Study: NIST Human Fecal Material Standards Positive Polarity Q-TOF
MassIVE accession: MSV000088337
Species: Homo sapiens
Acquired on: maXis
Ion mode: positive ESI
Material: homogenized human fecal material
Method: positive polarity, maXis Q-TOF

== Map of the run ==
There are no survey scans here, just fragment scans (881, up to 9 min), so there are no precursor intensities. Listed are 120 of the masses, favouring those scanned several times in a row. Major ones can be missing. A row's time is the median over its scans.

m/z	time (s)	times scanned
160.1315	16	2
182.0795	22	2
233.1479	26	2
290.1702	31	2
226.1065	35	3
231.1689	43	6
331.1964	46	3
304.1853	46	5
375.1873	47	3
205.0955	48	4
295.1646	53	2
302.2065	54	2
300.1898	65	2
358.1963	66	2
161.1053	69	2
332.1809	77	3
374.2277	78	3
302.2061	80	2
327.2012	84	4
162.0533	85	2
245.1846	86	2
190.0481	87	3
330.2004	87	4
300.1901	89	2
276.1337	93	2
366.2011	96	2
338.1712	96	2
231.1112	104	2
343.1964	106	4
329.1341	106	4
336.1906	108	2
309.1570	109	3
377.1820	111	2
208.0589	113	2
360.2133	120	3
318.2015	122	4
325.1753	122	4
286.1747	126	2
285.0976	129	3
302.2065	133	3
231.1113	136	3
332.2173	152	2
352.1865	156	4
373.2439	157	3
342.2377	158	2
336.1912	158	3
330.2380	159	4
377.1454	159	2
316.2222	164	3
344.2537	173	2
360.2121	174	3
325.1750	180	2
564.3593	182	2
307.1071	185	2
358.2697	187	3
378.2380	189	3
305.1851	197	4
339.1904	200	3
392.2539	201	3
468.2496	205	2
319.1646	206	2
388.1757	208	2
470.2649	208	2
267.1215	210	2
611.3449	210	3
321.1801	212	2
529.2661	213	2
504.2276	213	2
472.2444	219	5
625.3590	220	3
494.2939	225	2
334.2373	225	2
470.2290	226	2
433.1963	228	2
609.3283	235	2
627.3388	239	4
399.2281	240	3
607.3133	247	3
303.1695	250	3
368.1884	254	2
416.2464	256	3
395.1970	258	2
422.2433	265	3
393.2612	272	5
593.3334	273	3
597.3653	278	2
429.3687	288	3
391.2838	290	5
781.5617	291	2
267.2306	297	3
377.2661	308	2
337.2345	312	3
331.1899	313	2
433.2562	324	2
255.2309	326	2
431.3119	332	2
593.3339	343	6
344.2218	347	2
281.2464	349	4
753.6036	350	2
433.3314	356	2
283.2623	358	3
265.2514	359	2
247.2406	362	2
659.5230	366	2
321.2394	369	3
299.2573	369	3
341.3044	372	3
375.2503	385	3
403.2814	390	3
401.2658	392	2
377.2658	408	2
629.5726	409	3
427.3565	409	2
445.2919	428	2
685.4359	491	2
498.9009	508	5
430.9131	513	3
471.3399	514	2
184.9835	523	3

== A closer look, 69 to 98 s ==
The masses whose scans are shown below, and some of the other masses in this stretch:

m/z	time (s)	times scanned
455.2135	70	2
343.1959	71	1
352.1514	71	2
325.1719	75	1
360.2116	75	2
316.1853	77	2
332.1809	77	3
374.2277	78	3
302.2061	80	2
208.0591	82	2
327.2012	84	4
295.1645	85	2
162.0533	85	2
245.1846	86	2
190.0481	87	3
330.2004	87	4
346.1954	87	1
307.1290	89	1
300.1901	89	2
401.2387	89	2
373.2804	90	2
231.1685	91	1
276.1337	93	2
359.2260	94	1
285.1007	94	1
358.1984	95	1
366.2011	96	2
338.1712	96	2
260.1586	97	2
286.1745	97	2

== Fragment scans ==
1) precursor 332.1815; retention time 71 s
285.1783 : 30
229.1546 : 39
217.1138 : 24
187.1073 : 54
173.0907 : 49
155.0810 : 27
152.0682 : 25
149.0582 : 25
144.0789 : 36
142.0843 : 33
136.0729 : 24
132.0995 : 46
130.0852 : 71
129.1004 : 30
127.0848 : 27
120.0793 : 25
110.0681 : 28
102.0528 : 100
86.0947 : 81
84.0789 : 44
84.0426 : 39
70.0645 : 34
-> Ion C14H26N3O6+, likely [M+H]+ of C14H25N3O6; structure open. Confidence 0.96.
Fragment ions: 70.0645 = C4H8N+; 84.0426 = C4H6NO+; 84.0789 = C5H10N+; 86.0947 = C5H12N+; 102.0528 = C4H8NO2+; 127.0848 = C6H11N2O+; 129.1004 = C6H13N2O+; 130.0852 = C6H12NO2+; 132.0995 = C6H14NO2+; 136.0729 = C8H10NO+ (C6H16N2O5 lost); 142.0843 = C7H12NO2+ (C7H14N2O4 lost); 144.0789 = C10H10N+; 149.0582 = C9H9O2+; 152.0682 = C8H10NO2+ (C6H16N2O4 lost); 173.0907 = C7H13N2O3+ (C7H13NO3 lost); 187.1073 = C11H13N3+•
Structure candidates for C14H25N3O6 [M+H]+, most likely first: Glu-Ala-Ile, CCC(C)C(NC(=O)C(C)NC(=O)C(N)CCC(=O)O)C(=O)O 8%; Glu-Ala-Leu, CC(C)CC(NC(=O)C(C)NC(=O)C(N)CCC(=O)O)C(=O)O 3%; other 89%

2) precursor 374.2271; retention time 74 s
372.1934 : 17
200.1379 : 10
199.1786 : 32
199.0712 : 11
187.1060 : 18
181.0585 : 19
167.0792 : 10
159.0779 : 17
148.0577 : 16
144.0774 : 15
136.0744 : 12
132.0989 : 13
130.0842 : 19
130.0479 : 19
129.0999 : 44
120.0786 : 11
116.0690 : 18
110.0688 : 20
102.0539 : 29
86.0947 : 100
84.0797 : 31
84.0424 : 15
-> Ion C17H32N3O6+, likely [M+H]+ of C17H31N3O6; structure open. This scan alone may not settle the call. Confidence 0.70.
Fragment ions: 84.0424 = C4H6NO+; 84.0797 = C5H10N+; 86.0947 = C5H12N+; 102.0539 = C4H8NO2+; 110.0688 = C5H8N3+; 116.0690 = C5H10NO2+; 129.0999 = C6H13N2O+; 130.0479 = C5H8NO3+; 130.0842 = C6H12NO2+; 136.0744 = C8H10NO+; 148.0577 = C5H10NO4+; 159.0779 = C11H11O+; 167.0792 = C8H11N2O2+; 181.0585 = C8H9N2O3+; 187.1060 = C8H15N2O3+ (C9H17NO3 lost); 199.0712 = C11H9N3O+•; 199.1786 = C11H23N2O+ (C6H9NO5 lost); 200.1379 = C9H18N3O2+ (C8H14O4 lost)
Structure candidates for C17H31N3O6 [M+H]+, most likely first: Leu-Leu-Glu, CC(C)CC(N)C(=O)NC(CC(C)C)C(=O)NC(CCC(=O)O)C(=O)O 19%; Ile-Ile-Glu, CCC(C)C(N)C(=O)NC(C(=O)NC(CCC(=O)O)C(=O)O)C(C)CC 9%; Leu-Glu-Ile, CCC(C)C(NC(=O)C(CCC(=O)O)NC(=O)C(N)CC(C)C)C(=O)O 6%; Leu-Ile-Glu, CCC(C)C(NC(=O)C(N)CC(C)C)C(=O)NC(CCC(=O)O)C(=O)O 6%; Ile-Leu-Glu, CCC(C)C(N)C(=O)NC(CC(C)C)C(=O)NC(CCC(=O)O)C(=O)O 5%; other 55%

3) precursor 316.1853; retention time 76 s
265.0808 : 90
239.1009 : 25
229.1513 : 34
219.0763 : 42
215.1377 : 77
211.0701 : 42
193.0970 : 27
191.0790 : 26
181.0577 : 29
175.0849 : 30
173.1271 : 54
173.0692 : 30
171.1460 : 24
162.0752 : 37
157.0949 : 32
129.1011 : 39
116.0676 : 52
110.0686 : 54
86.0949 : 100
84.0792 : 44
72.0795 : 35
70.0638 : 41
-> Ion C14H26N3O5+, likely [M+H]+ of C14H25N3O5; structure open. Confidence 0.94.
Fragment ions: 70.0638 = C4H8N+; 72.0795 = C4H10N+; 84.0792 = C5H10N+; 86.0949 = C5H12N+; 129.1011 = C6H13N2O+ (C8H13NO4 lost); 157.0949 = C7H13N2O2+ (C7H13NO3 lost); 162.0752 = C6H12NO4+ (C8H14N2O lost); 171.1460 = C9H19N2O+ (C5H7NO4 lost); 173.0692 = C10H9N2O+; 173.1271 = C8H17N2O2+ (C6H9NO3 lost); 215.1377 = C10H19N2O3+ (C4H7NO2 lost); 229.1513 = C11H21N2O3+ (C3H5NO2 lost); 239.1009 = C11H15N2O4+

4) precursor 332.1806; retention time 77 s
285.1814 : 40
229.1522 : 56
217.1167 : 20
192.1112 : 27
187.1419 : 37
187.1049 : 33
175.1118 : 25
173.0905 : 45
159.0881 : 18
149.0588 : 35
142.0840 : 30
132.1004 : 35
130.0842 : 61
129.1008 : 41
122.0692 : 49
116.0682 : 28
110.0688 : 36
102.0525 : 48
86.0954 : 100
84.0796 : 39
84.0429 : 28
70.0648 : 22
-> Tentative composition C14H26N3O6+. Confidence 0.63.
Fragment ions: 70.0648 = C4H8N+; 84.0429 = C4H6NO+; 84.0796 = C5H10N+; 86.0954 = C5H12N+; 102.0525 = C4H8NO2+; 110.0688 = C5H8N3+; 116.0682 = C5H10NO2+; 122.0692 = C6H8N3+; 129.1008 = C6H13N2O+; 130.0842 = C6H12NO2+; 132.1004 = C6H14NO2+; 142.0840 = C7H12NO2+ (C7H14N2O4 lost); 149.0588 = C9H9O2+; 173.0905 = C7H13N2O3+ (C7H13NO3 lost); 187.1049 = C8H15N2O3+ (C6H11NO3 lost); 187.1419 = C9H19N2O2+ (C5H7NO4 lost); 192.1112 = C12H16O2+•; 217.1167 = C9H17N2O4+ (C5H9NO2 lost); 229.1522 = C11H21N2O3+ (C3H5NO3 lost)
Structure candidates for C14H25N3O6 [M+H]+, most likely first: Glu-Ala-Leu, CC(C)CC(NC(=O)C(C)NC(=O)C(N)CCC(=O)O)C(=O)O 6%; Ala-Glu-Ile, CCC(C)C(NC(=O)C(CCC(=O)O)NC(=O)C(C)N)C(=O)O 5%; Ile-Glu-Ala, CCC(C)C(N)C(=O)NC(CCC(=O)O)C(=O)NC(C)C(=O)O 4%; other 85%

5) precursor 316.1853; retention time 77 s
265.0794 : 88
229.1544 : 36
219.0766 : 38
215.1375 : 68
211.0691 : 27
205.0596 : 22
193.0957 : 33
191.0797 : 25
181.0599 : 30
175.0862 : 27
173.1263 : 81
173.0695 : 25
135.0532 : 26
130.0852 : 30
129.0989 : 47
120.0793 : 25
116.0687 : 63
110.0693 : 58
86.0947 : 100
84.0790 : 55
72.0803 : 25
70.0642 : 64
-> Ion C14H26N3O5+, likely [M+H]+ of C14H25N3O5; structure open. Confidence 0.97.
Fragment ions: 70.0642 = C4H8N+; 72.0803 = C4H10N+; 84.0790 = C5H10N+; 86.0947 = C5H12N+; 110.0693 = C5H8N3+; 116.0687 = C5H10NO2+; 130.0852 = C6H12NO2+ (C8H14N2O3 lost); 135.0532 = C7H7N2O+; 173.0695 = C10H9N2O+; 173.1263 = C8H17N2O2+ (C6H9NO3 lost); 215.1375 = C10H19N2O3+ (C4H7NO2 lost)

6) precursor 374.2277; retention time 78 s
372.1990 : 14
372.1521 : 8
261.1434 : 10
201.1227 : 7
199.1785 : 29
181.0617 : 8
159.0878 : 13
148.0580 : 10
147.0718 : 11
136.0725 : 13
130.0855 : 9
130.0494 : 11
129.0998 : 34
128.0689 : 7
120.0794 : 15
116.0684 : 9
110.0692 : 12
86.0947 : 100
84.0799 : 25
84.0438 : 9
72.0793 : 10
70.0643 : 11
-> Ion C17H32N3O6+, likely [M+H]+ of C17H31N3O6; structure open. This scan alone may not settle the call. Confidence 0.91.
Fragment ions: 70.0643 = C4H8N+; 72.0793 = C4H10N+; 84.0438 = C4H6NO+; 84.0799 = C5H10N+; 86.0947 = C5H12N+; 110.0692 = C5H8N3+; 116.0684 = C5H10NO2+; 128.0689 = C6H10NO2+; 129.0998 = C6H13N2O+; 130.0494 = C5H8NO3+; 130.0855 = C6H12NO2+; 148.0580 = C5H10NO4+; 181.0617 = C13H9O+; 199.1785 = C11H23N2O+ (C6H9NO5 lost)
Structure candidates for C17H31N3O6 [M+H]+, most likely first: Leu-Leu-Glu, CC(C)CC(N)C(=O)NC(CC(C)C)C(=O)NC(CCC(=O)O)C(=O)O 8%; Leu-Ile-Glu, CCC(C)C(NC(=O)C(N)CC(C)C)C(=O)NC(CCC(=O)O)C(=O)O 5%; Ile-Leu-Glu, CCC(C)C(N)C(=O)NC(CC(C)C)C(=O)NC(CCC(=O)O)C(=O)O 5%; Ile-Ile-Glu, CCC(C)C(N)C(=O)NC(C(=O)NC(CCC(=O)O)C(=O)O)C(C)CC 5%; Ile-Glu-Ile, CCC(C)C(N)C(=O)NC(CCC(=O)O)C(=O)NC(C(=O)O)C(C)CC 4%; other 73%

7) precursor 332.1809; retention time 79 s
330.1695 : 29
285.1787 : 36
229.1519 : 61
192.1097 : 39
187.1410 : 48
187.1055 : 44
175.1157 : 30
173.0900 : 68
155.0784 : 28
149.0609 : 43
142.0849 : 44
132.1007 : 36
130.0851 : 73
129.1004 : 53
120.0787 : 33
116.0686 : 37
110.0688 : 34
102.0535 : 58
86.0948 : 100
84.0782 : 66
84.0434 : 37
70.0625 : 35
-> Ion C14H26N3O6+, likely [M+H]+ of C14H25N3O6; structure open. Confidence 0.93.
Fragment ions: 84.0434 = C4H6NO+; 86.0948 = C5H12N+; 102.0535 = C4H8NO2+; 110.0688 = C5H8N3+; 116.0686 = C5H10NO2+; 129.1004 = C6H13N2O+; 130.0851 = C6H12NO2+; 132.1007 = C6H14NO2+; 142.0849 = C7H12NO2+ (C7H14N2O4 lost); 173.0900 = C7H13N2O3+ (C7H13NO3 lost); 187.1055 = C8H15N2O3+ (C6H11NO3 lost); 187.1410 = C9H19N2O2+ (C5H7NO4 lost); 229.1519 = C11H21N2O3+ (C3H5NO3 lost)
Structure candidates for C14H25N3O6 [M+H]+, most likely first: Glu-Ala-Ile, CCC(C)C(NC(=O)C(C)NC(=O)C(N)CCC(=O)O)C(=O)O 8%; Glu-Ala-Leu, CC(C)CC(NC(=O)C(C)NC(=O)C(N)CCC(=O)O)C(=O)O 3%; other 89%

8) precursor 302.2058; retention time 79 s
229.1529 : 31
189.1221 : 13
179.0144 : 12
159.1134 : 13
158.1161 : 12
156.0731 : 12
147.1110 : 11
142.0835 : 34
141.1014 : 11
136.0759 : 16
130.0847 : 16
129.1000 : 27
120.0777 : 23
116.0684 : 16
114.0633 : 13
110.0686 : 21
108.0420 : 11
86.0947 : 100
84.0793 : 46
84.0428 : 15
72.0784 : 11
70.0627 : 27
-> By mass alone: 141.1014 C7H13N2O+, 116.0684 C5H10NO2+, 86.0947 C5H12N+, 84.0793 C5H10N+. Commonly read as 86.0947 (leucine or isoleucine immonium), 84.0793 (lysine or pipecolate immonium), though other structures fit. Tentative formulas, best first: C14H28N3O4+, score 0.14. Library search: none.

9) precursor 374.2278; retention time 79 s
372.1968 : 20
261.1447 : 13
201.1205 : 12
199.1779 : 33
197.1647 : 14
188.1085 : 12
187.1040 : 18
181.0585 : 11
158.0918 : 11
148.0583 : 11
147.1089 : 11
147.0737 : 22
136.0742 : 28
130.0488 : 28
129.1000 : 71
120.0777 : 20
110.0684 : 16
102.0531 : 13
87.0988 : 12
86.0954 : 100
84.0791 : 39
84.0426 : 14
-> Ion C17H32N3O6+, likely [M+H]+ of C17H31N3O6; structure open. This scan alone may not settle the call. Confidence 0.91.
Fragment ions: 84.0426 = C4H6NO+; 84.0791 = C5H10N+; 86.0954 = C5H12N+; 102.0531 = C4H8NO2+; 129.1000 = C6H13N2O+; 130.0488 = C5H8NO3+; 136.0742 = C8H10NO+; 147.0737 = C5H11N2O3+; 148.0583 = C5H10NO4+; 181.0585 = C8H9N2O3+; 199.1779 = C11H23N2O+ (C6H9NO5 lost); 201.1205 = C9H17N2O3+ (C8H15NO3 lost); 261.1447 = C16H21O3+
Structure candidates for C17H31N3O6 [M+H]+, most likely first: Leu-Leu-Glu, CC(C)CC(N)C(=O)NC(CC(C)C)C(=O)NC(CCC(=O)O)C(=O)O 18%; Ile-Ile-Glu, CCC(C)C(N)C(=O)NC(C(=O)NC(CCC(=O)O)C(=O)O)C(C)CC 10%; Ile-Leu-Glu, CCC(C)C(N)C(=O)NC(CC(C)C)C(=O)NC(CCC(=O)O)C(=O)O 4%; Leu-Ile-Glu, CCC(C)C(NC(=O)C(N)CC(C)C)C(=O)NC(CCC(=O)O)C(=O)O 4%; Ile-Glu-Ile, CCC(C)C(N)C(=O)NC(CCC(=O)O)C(=O)NC(C(=O)O)C(C)CC 3%; other 61%

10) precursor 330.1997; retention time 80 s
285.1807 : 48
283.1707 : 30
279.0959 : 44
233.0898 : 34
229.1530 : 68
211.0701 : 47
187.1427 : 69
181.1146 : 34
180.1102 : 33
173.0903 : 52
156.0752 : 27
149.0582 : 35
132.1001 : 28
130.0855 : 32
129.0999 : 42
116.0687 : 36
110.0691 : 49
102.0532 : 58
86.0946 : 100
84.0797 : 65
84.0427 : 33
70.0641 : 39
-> Ion C15H28N3O5+, likely [M+H]+ of C15H27N3O5; structure open. Confidence 0.88. Likely class: Carboxylic acids and derivatives. This scan alone may not settle the call.
Fragment ions: 70.0641 = C4H8N+; 84.0427 = C4H6NO+; 84.0797 = C5H10N+; 86.0946 = C5H12N+; 102.0532 = C4H8NO2+; 110.0691 = C5H8N3+; 116.0687 = C5H10NO2+; 129.0999 = C6H13N2O+; 130.0855 = C6H12NO2+; 132.1001 = C6H14NO2+ (C9H14N2O3 lost); 149.0582 = C9H9O2+; 156.0752 = C6H10N3O2+ (C9H18O3 lost); 173.0903 = C7H13N2O3+ (C8H15NO2 lost); 180.1102 = C9H14N3O+ (C6H14O4 lost); 187.1427 = C9H19N2O2+ (C6H9NO3 lost); 229.1530 = C11H21N2O3+ (C4H7NO2 lost)

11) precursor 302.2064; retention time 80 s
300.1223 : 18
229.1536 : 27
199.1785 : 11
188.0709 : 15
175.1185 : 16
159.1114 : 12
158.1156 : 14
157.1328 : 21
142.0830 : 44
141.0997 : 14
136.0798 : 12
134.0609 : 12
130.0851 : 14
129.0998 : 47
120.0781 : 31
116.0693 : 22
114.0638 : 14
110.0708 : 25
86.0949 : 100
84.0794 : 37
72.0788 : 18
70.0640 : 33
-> By mass alone: 157.1328 C8H17N2O+, 116.0693 C5H10NO2+, 114.0638 C4H8N3O+, 86.0949 C5H12N+, 84.0794 C5H10N+, 72.0788 C4H10N+, 70.0640 C4H8N+. Commonly read as 86.0949 (leucine or isoleucine immonium), 84.0794 (lysine or pipecolate immonium), 70.0640 (proline immonium), though other structures fit. Formula: undetermined. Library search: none.

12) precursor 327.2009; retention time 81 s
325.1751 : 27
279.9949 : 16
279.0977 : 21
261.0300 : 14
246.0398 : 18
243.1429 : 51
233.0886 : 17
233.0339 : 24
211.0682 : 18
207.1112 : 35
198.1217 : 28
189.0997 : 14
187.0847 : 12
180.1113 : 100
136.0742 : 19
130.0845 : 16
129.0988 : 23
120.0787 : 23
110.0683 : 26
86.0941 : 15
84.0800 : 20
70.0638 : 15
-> By mass alone: 84.0800 C5H10N+, 70.0638 C4H8N+. Commonly read as 84.0800 (lysine or pipecolate immonium), though other structures fit. Formula: undetermined. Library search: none.

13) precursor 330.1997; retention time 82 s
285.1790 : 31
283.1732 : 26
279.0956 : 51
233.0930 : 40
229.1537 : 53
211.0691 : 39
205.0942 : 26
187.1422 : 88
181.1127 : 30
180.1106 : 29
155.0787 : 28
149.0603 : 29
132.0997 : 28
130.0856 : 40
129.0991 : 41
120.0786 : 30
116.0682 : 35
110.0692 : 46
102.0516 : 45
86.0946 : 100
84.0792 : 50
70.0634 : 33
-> Ion C15H28N3O5+, likely [M+H]+ of C15H27N3O5; structure open. Confidence 0.89. Likely class: Carboxylic acids and derivatives.
Fragment ions: 70.0634 = C4H8N+; 84.0792 = C5H10N+; 86.0946 = C5H12N+; 110.0692 = C5H8N3+; 116.0682 = C5H10NO2+; 130.0856 = C6H12NO2+; 132.0997 = C6H14NO2+ (C9H14N2O3 lost); 155.0787 = C7H11N2O2+ (C8H17NO3 lost); 180.1106 = C9H14N3O+ (C6H14O4 lost); 187.1422 = C9H19N2O2+ (C6H9NO3 lost); 229.1537 = C11H21N2O3+ (C4H7NO2 lost); 285.1790 = C14H25N2O4+ (CH3NO lost)
Structure candidates for C15H27N3O5 [M+H]+, most likely first: Thr-Ile-Pro, CCC(C)C(NC(=O)C(N)C(C)O)C(=O)N1CCCC1C(=O)O 6%; Thr-Leu-Pro, CC(C)CC(NC(=O)C(N)C(C)O)C(=O)N1CCCC1C(=O)O 4%; other 90%

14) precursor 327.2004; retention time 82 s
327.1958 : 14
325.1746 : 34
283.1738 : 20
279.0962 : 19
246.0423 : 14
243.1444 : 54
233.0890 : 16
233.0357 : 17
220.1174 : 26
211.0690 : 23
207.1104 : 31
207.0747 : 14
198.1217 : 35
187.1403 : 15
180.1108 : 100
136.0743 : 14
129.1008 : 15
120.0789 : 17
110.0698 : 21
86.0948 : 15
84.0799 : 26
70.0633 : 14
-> By mass alone: 86.0948 C5H12N+, 84.0799 C5H10N+, 70.0633 C4H8N+. Commonly read as 86.0948 (leucine or isoleucine immonium), 84.0799 (lysine or pipecolate immonium), though other structures fit. Formula: undetermined. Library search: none.

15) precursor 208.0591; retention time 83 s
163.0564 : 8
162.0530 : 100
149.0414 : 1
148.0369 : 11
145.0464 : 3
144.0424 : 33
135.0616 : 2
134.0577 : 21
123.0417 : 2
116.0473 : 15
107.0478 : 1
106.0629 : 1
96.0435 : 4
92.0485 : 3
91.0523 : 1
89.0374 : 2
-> Ion C10H10NO4+, likely [M+H]+ of C10H9NO4; structure open. Confidence 1.00. Likely class: Indoles and derivatives.
Fragment ions: 116.0473 = C8H6N+ (C2H4O4 lost); 134.0577 = C8H8NO+ (C2H2O3 lost); 144.0424 = C9H6NO+ (CH2O2 + H2O lost); 148.0369 = C8H6NO2+ (C2H4O2 lost); 162.0530 = C9H8NO2+ (CH2O2 lost)
Structure candidates for C10H9NO4 [M+H]+, most likely first: 2-(7-hydroxy-2-oxo-1,3-dihydroindol-3-yl)acetic acid, O=C(O)CC1C(=O)Nc2c(O)cccc21 14%; 2-(6-hydroxy-2-oxo-1,3-dihydroindol-3-yl)acetic acid, O=C(O)CC1C(=O)Nc2cc(O)ccc21 5%; 2-(5-hydroxy-2-oxo-1,3-dihydroindol-3-yl)acetic acid, O=C(O)CC1C(=O)Nc2ccc(O)cc21 (in silico) 3%; other 78%

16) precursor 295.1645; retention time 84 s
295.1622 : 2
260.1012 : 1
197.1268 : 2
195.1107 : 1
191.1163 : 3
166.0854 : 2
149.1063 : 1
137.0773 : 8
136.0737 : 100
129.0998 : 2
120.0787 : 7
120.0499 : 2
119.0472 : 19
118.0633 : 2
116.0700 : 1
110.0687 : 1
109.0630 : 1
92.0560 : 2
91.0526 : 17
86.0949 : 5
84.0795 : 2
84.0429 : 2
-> [M+H]+ of C15H22N2O4: H-Tyr-Leu-OH, CC(C)CC(NC(=O)C(N)Cc1ccc(O)cc1)C(=O)O, or an isomer much like it. Confidence 0.94. Likely class: Carboxylic acids and derivatives.
Fragment ions: 86.0949 = C5H12N+; 91.0526 = C7H7+; 119.0472 = C8H7O+ (C7H16N2O3 lost); 136.0737 = C8H10NO+ (C7H13NO3 lost); 295.1622 = C15H23N2O4+ precursor
Structure candidates for C15H22N2O4 [M+H]+, most likely first: H-Tyr-Leu-OH, CC(C)CC(NC(=O)C(N)Cc1ccc(O)cc1)C(=O)O 40%; H-Tyr-Ile-OH, CCC(C)C(NC(=O)C(N)Cc1ccc(O)cc1)C(=O)O 9%; other 51%

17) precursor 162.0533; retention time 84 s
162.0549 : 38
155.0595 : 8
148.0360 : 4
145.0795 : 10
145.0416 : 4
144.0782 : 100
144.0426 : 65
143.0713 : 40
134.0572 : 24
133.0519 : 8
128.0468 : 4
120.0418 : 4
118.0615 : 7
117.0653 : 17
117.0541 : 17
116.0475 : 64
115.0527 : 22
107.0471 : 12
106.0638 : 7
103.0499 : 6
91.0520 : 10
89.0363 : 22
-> Ion formula C9H8NO2+; adduct and structure open. This scan alone may not settle the call.

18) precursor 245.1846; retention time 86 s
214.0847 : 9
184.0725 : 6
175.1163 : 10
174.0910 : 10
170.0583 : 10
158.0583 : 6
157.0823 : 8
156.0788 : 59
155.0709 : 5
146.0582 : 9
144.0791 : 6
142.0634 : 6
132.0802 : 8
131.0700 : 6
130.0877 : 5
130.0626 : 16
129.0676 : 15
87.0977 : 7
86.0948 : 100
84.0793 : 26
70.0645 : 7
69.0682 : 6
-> Ion C12H25N2O3+, likely [M+H]+ of C12H24N2O3; structure open. Confidence 0.79. Likely class: Carboxylic acids and derivatives.
Fragment ions: 69.0682 = C5H9+ (C7H16N2O3 lost); 70.0645 = C4H8N+ (C8H17NO3 lost); 84.0793 = C5H10N+ (C7H15NO3 lost); 86.0948 = C5H12N+ (C7H13NO3 lost); 129.0676 = C10H9+; 130.0626 = C9H8N+; 131.0700 = C6H11O3+ (C6H14N2 lost); 132.0802 = C9H10N+

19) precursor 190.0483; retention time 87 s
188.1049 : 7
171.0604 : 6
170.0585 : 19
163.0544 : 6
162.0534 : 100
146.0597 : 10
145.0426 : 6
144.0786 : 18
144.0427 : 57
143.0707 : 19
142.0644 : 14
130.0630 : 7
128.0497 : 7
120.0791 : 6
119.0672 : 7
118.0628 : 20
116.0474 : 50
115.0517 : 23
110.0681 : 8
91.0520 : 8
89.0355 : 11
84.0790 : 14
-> Tentative composition C10H8NO3+. This scan alone may not settle the call. Confidence 0.83.
Fragment ions: 91.0520 = C7H7+ (C3HNO3 lost); 115.0517 = C9H7+ (CHNO3 lost); 116.0474 = C8H6N+ (C2H2O3 lost); 118.0628 = C8H8N+ (C2O3 lost); 144.0427 = C9H6NO+ (CH2O2 lost); 162.0534 = C9H8NO2+ (CO lost)

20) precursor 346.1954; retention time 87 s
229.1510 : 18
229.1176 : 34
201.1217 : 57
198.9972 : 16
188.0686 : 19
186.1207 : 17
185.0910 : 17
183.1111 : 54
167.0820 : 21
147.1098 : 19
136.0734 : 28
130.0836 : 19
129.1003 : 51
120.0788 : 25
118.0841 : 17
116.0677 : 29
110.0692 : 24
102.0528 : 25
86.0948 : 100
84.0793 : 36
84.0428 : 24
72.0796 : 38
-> Ion C15H28N3O6+, likely [M+H]+ of C15H27N3O6; structure open. This scan alone may not settle the call. Confidence 0.81.
Fragment ions: 72.0796 = C4H10N+; 84.0428 = C4H6NO+; 84.0793 = C5H10N+; 86.0948 = C5H12N+; 102.0528 = C4H8NO2+; 110.0692 = C5H8N3+; 118.0841 = C5H12NO2+; 129.1003 = C6H13N2O+; 130.0836 = C6H12NO2+; 136.0734 = C8H10NO+; 183.1111 = C9H15N2O2+ (C6H13NO4 lost); 185.0910 = C8H13N2O3+ (C7H15NO3 lost); 186.1207 = C8H16N3O2+ (C7H12O4 lost); 188.0686 = C11H10NO2+; 201.1217 = C9H17N2O3+ (C6H11NO3 lost); 229.1176 = C13H15N3O+•; 229.1510 = C11H21N2O3+ (C4H7NO3 lost)
Structure candidates for C15H27N3O6 [M+H]+, most likely first: Glu-Val-Val, CC(C)C(NC(=O)C(NC(=O)C(N)CCC(=O)O)C(C)C)C(=O)O 30%; other 70%

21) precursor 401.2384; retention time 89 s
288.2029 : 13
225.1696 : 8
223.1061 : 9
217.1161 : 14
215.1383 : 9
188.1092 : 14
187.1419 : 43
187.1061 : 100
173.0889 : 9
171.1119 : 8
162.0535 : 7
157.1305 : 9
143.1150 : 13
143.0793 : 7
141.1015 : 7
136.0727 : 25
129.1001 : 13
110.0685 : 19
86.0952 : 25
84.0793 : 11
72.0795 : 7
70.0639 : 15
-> Ion C18H33N4O6+, likely [M+H]+ of C18H32N4O6; structure open. Confidence 0.93.
Fragment ions: 70.0639 = C4H8N+; 72.0795 = C4H10N+; 84.0793 = C5H10N+; 86.0952 = C5H12N+; 129.1001 = C6H13N2O+; 141.1015 = C7H13N2O+; 143.0793 = C6H11N2O2+; 143.1150 = C7H15N2O+; 157.1305 = C8H17N2O+; 162.0535 = C9H8NO2+; 171.1119 = C8H15N2O2+; 173.0889 = C7H13N2O3+; 187.1061 = C8H15N2O3+; 187.1419 = C9H19N2O2+; 217.1161 = C9H17N2O4+ (C9H16N2O2 lost); 223.1061 = C11H15N2O3+ (C7H18N2O3 lost); 288.2029 = C17H26N3O+

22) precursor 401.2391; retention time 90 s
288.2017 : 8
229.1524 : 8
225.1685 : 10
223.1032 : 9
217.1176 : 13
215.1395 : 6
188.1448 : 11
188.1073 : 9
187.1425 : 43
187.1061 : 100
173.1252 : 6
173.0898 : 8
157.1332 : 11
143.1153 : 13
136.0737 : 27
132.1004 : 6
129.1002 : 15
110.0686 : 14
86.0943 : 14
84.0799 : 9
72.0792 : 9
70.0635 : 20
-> Ion C18H33N4O6+, likely [M+H]+ of C18H32N4O6; structure open. Confidence 0.94.
Fragment ions: 70.0635 = C4H8N+; 72.0792 = C4H10N+; 84.0799 = C5H10N+; 86.0943 = C5H12N+; 129.1002 = C6H13N2O+; 132.1004 = C6H14NO2+; 136.0737 = C8H10NO+; 143.1153 = C7H15N2O+; 173.0898 = C7H13N2O3+; 173.1252 = C8H17N2O2+; 187.1061 = C8H15N2O3+; 187.1425 = C9H19N2O2+; 215.1395 = C15H19O+; 217.1176 = C12H15N3O+•; 225.1685 = C11H21N4O+ (C7H12O5 lost); 229.1524 = C11H21N2O3+ (C7H12N2O3 lost)

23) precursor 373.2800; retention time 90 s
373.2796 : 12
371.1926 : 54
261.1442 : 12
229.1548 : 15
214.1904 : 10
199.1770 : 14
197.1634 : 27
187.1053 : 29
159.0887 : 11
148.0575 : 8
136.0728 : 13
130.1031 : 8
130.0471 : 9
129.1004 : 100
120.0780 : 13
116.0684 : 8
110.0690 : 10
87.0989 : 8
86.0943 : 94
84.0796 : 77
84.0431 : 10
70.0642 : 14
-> Ion C18H37N4O4+, likely [M+H]+ of C18H36N4O4; structure open. Confidence 0.82.
Fragment ions: 70.0642 = C4H8N+; 84.0431 = C4H6NO+; 84.0796 = C5H10N+; 86.0943 = C5H12N+; 110.0690 = C5H8N3+; 116.0684 = C5H10NO2+; 129.1004 = C6H13N2O+; 136.0728 = C6H8N4+•; 159.0887 = C10H11N2+; 187.1053 = C8H15N2O3+ (C10H22N2O lost); 197.1634 = C11H21N2O+ (C7H16N2O3 lost); 199.1770 = C11H23N2O+ (C7H14N2O3 lost); 229.1548 = C16H21O+; 373.2796 = C18H37N4O4+ precursor
Structure candidates for C18H36N4O4 [M+H]+, most likely first: Lys-Ile-Ile, CCC(C)C(NC(=O)C(NC(=O)C(N)CCCCN)C(C)CC)C(=O)O 19%; Ile-Lys-Ile, CCC(C)C(N)C(=O)NC(CCCCN)C(=O)NC(C(=O)O)C(C)CC 19%; Lys-Leu-Ile, CCC(C)C(NC(=O)C(CC(C)C)NC(=O)C(N)CCCCN)C(=O)O 6%; Lys-Ile-Leu, CCC(C)C(NC(=O)C(N)CCCCN)C(=O)NC(CC(C)C)C(=O)O 4%; Leu-Lys-Ile, CCC(C)C(NC(=O)C(CCCCN)NC(=O)C(N)CC(C)C)C(=O)O 4%; other 48%

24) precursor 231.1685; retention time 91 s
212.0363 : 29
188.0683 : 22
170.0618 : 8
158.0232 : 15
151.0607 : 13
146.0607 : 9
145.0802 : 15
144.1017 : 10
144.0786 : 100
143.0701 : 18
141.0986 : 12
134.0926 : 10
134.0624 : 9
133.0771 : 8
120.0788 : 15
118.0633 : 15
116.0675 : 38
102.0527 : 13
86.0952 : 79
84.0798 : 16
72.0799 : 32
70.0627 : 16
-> Tentative composition C11H23N2O3+. This scan alone may not settle the call.

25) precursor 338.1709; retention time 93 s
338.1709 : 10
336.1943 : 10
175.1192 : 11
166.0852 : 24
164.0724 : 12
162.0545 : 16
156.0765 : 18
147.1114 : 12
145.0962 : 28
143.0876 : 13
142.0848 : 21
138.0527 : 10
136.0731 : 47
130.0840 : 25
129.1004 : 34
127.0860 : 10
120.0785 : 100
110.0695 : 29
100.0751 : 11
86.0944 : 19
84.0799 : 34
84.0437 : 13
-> Ion C16H24N3O5+, likely [M+H]+ of C16H23N3O5; structure open. This scan alone may not settle the call. Confidence 0.81.
Fragment ions: 84.0437 = C4H6NO+; 84.0799 = C5H10N+; 86.0944 = C5H12N+; 100.0751 = C5H10NO+; 110.0695 = C5H8N3+; 127.0860 = C6H11N2O+; 129.1004 = C6H13N2O+; 130.0840 = C6H12NO2+; 136.0731 = C8H10NO+; 138.0527 = C7H8NO2+; 142.0848 = C7H12NO2+ (C9H12N2O3 lost); 145.0962 = C6H13N2O2+ (C10H11NO3 lost); 147.1114 = C6H15N2O2+ (C10H9NO3 lost); 166.0852 = C9H12NO2+ (C7H12N2O3 lost); 338.1709 = C16H24N3O5+ precursor

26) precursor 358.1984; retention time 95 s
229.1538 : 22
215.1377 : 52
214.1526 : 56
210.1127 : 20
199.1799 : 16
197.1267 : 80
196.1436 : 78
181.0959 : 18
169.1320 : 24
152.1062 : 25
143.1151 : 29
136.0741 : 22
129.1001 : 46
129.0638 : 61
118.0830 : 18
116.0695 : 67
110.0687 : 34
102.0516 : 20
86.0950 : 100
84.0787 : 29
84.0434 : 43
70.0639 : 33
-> Tentative composition C16H28N3O6+. This spectrum alone may not be enough to confirm it. Confidence 0.64.
Fragment ions: 70.0639 = C4H8N+; 84.0434 = C4H6NO+; 84.0787 = C5H10N+; 86.0950 = C5H12N+; 116.0695 = C5H10NO2+; 129.0638 = C5H9N2O2+; 129.1001 = C6H13N2O+; 136.0741 = C8H10NO+; 143.1151 = C7H15N2O+; 152.1062 = C9H14NO+; 169.1320 = C9H17N2O+ (C7H11NO5 lost); 181.0959 = C9H13N2O2+ (C7H15NO4 lost); 197.1267 = C10H17N2O2+ (C6H11NO4 lost); 210.1127 = C14H14N2+•; 214.1526 = C10H20N3O2+ (C6H8O4 lost); 215.1377 = C10H19N2O3+ (C6H9NO3 lost); 229.1538 = C11H21N2O3+ (C5H7NO3 lost)
Structure candidates for C16H27N3O6 [M+H]+, most likely first: Ile-Glu-Pro, CCC(C)C(N)C(=O)NC(CCC(=O)O)C(=O)N1CCCC1C(=O)O 14%; Leu-Glu-Pro, CC(C)CC(N)C(=O)NC(CCC(=O)O)C(=O)N1CCCC1C(=O)O 4%; other 82%

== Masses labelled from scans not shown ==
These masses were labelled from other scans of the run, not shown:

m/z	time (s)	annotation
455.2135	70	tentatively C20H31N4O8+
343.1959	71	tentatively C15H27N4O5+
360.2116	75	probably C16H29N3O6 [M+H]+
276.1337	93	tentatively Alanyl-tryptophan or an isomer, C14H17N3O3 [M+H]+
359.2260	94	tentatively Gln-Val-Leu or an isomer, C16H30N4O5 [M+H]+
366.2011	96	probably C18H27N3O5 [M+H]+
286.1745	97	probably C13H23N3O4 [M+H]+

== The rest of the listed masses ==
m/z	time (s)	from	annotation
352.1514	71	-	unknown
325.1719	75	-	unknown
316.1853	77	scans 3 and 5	probably C14H25N3O5 [M+H]+
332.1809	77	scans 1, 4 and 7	probably C14H25N3O6 [M+H]+
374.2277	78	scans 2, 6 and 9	probably C17H31N3O6 [M+H]+
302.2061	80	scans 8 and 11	unknown
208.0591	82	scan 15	probably C10H9NO4 [M+H]+
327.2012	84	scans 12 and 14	unknown
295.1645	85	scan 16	H-Tyr-Leu-OH or an isomer, C15H22N2O4 [M+H]+
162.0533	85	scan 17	probably C9H8NO2+
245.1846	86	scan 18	probably C12H24N2O3 [M+H]+
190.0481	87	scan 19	tentatively C10H8NO3+
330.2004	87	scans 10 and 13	probably C15H27N3O5 [M+H]+
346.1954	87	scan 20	probably C15H27N3O6 [M+H]+
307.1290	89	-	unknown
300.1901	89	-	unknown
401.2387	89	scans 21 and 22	probably C18H32N4O6 [M+H]+
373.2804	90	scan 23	probably C18H36N4O4 [M+H]+
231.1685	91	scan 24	tentatively C11H23N2O3+
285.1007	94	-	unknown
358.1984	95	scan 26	tentatively C16H28N3O6+
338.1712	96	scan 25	probably C16H23N3O5 [M+H]+
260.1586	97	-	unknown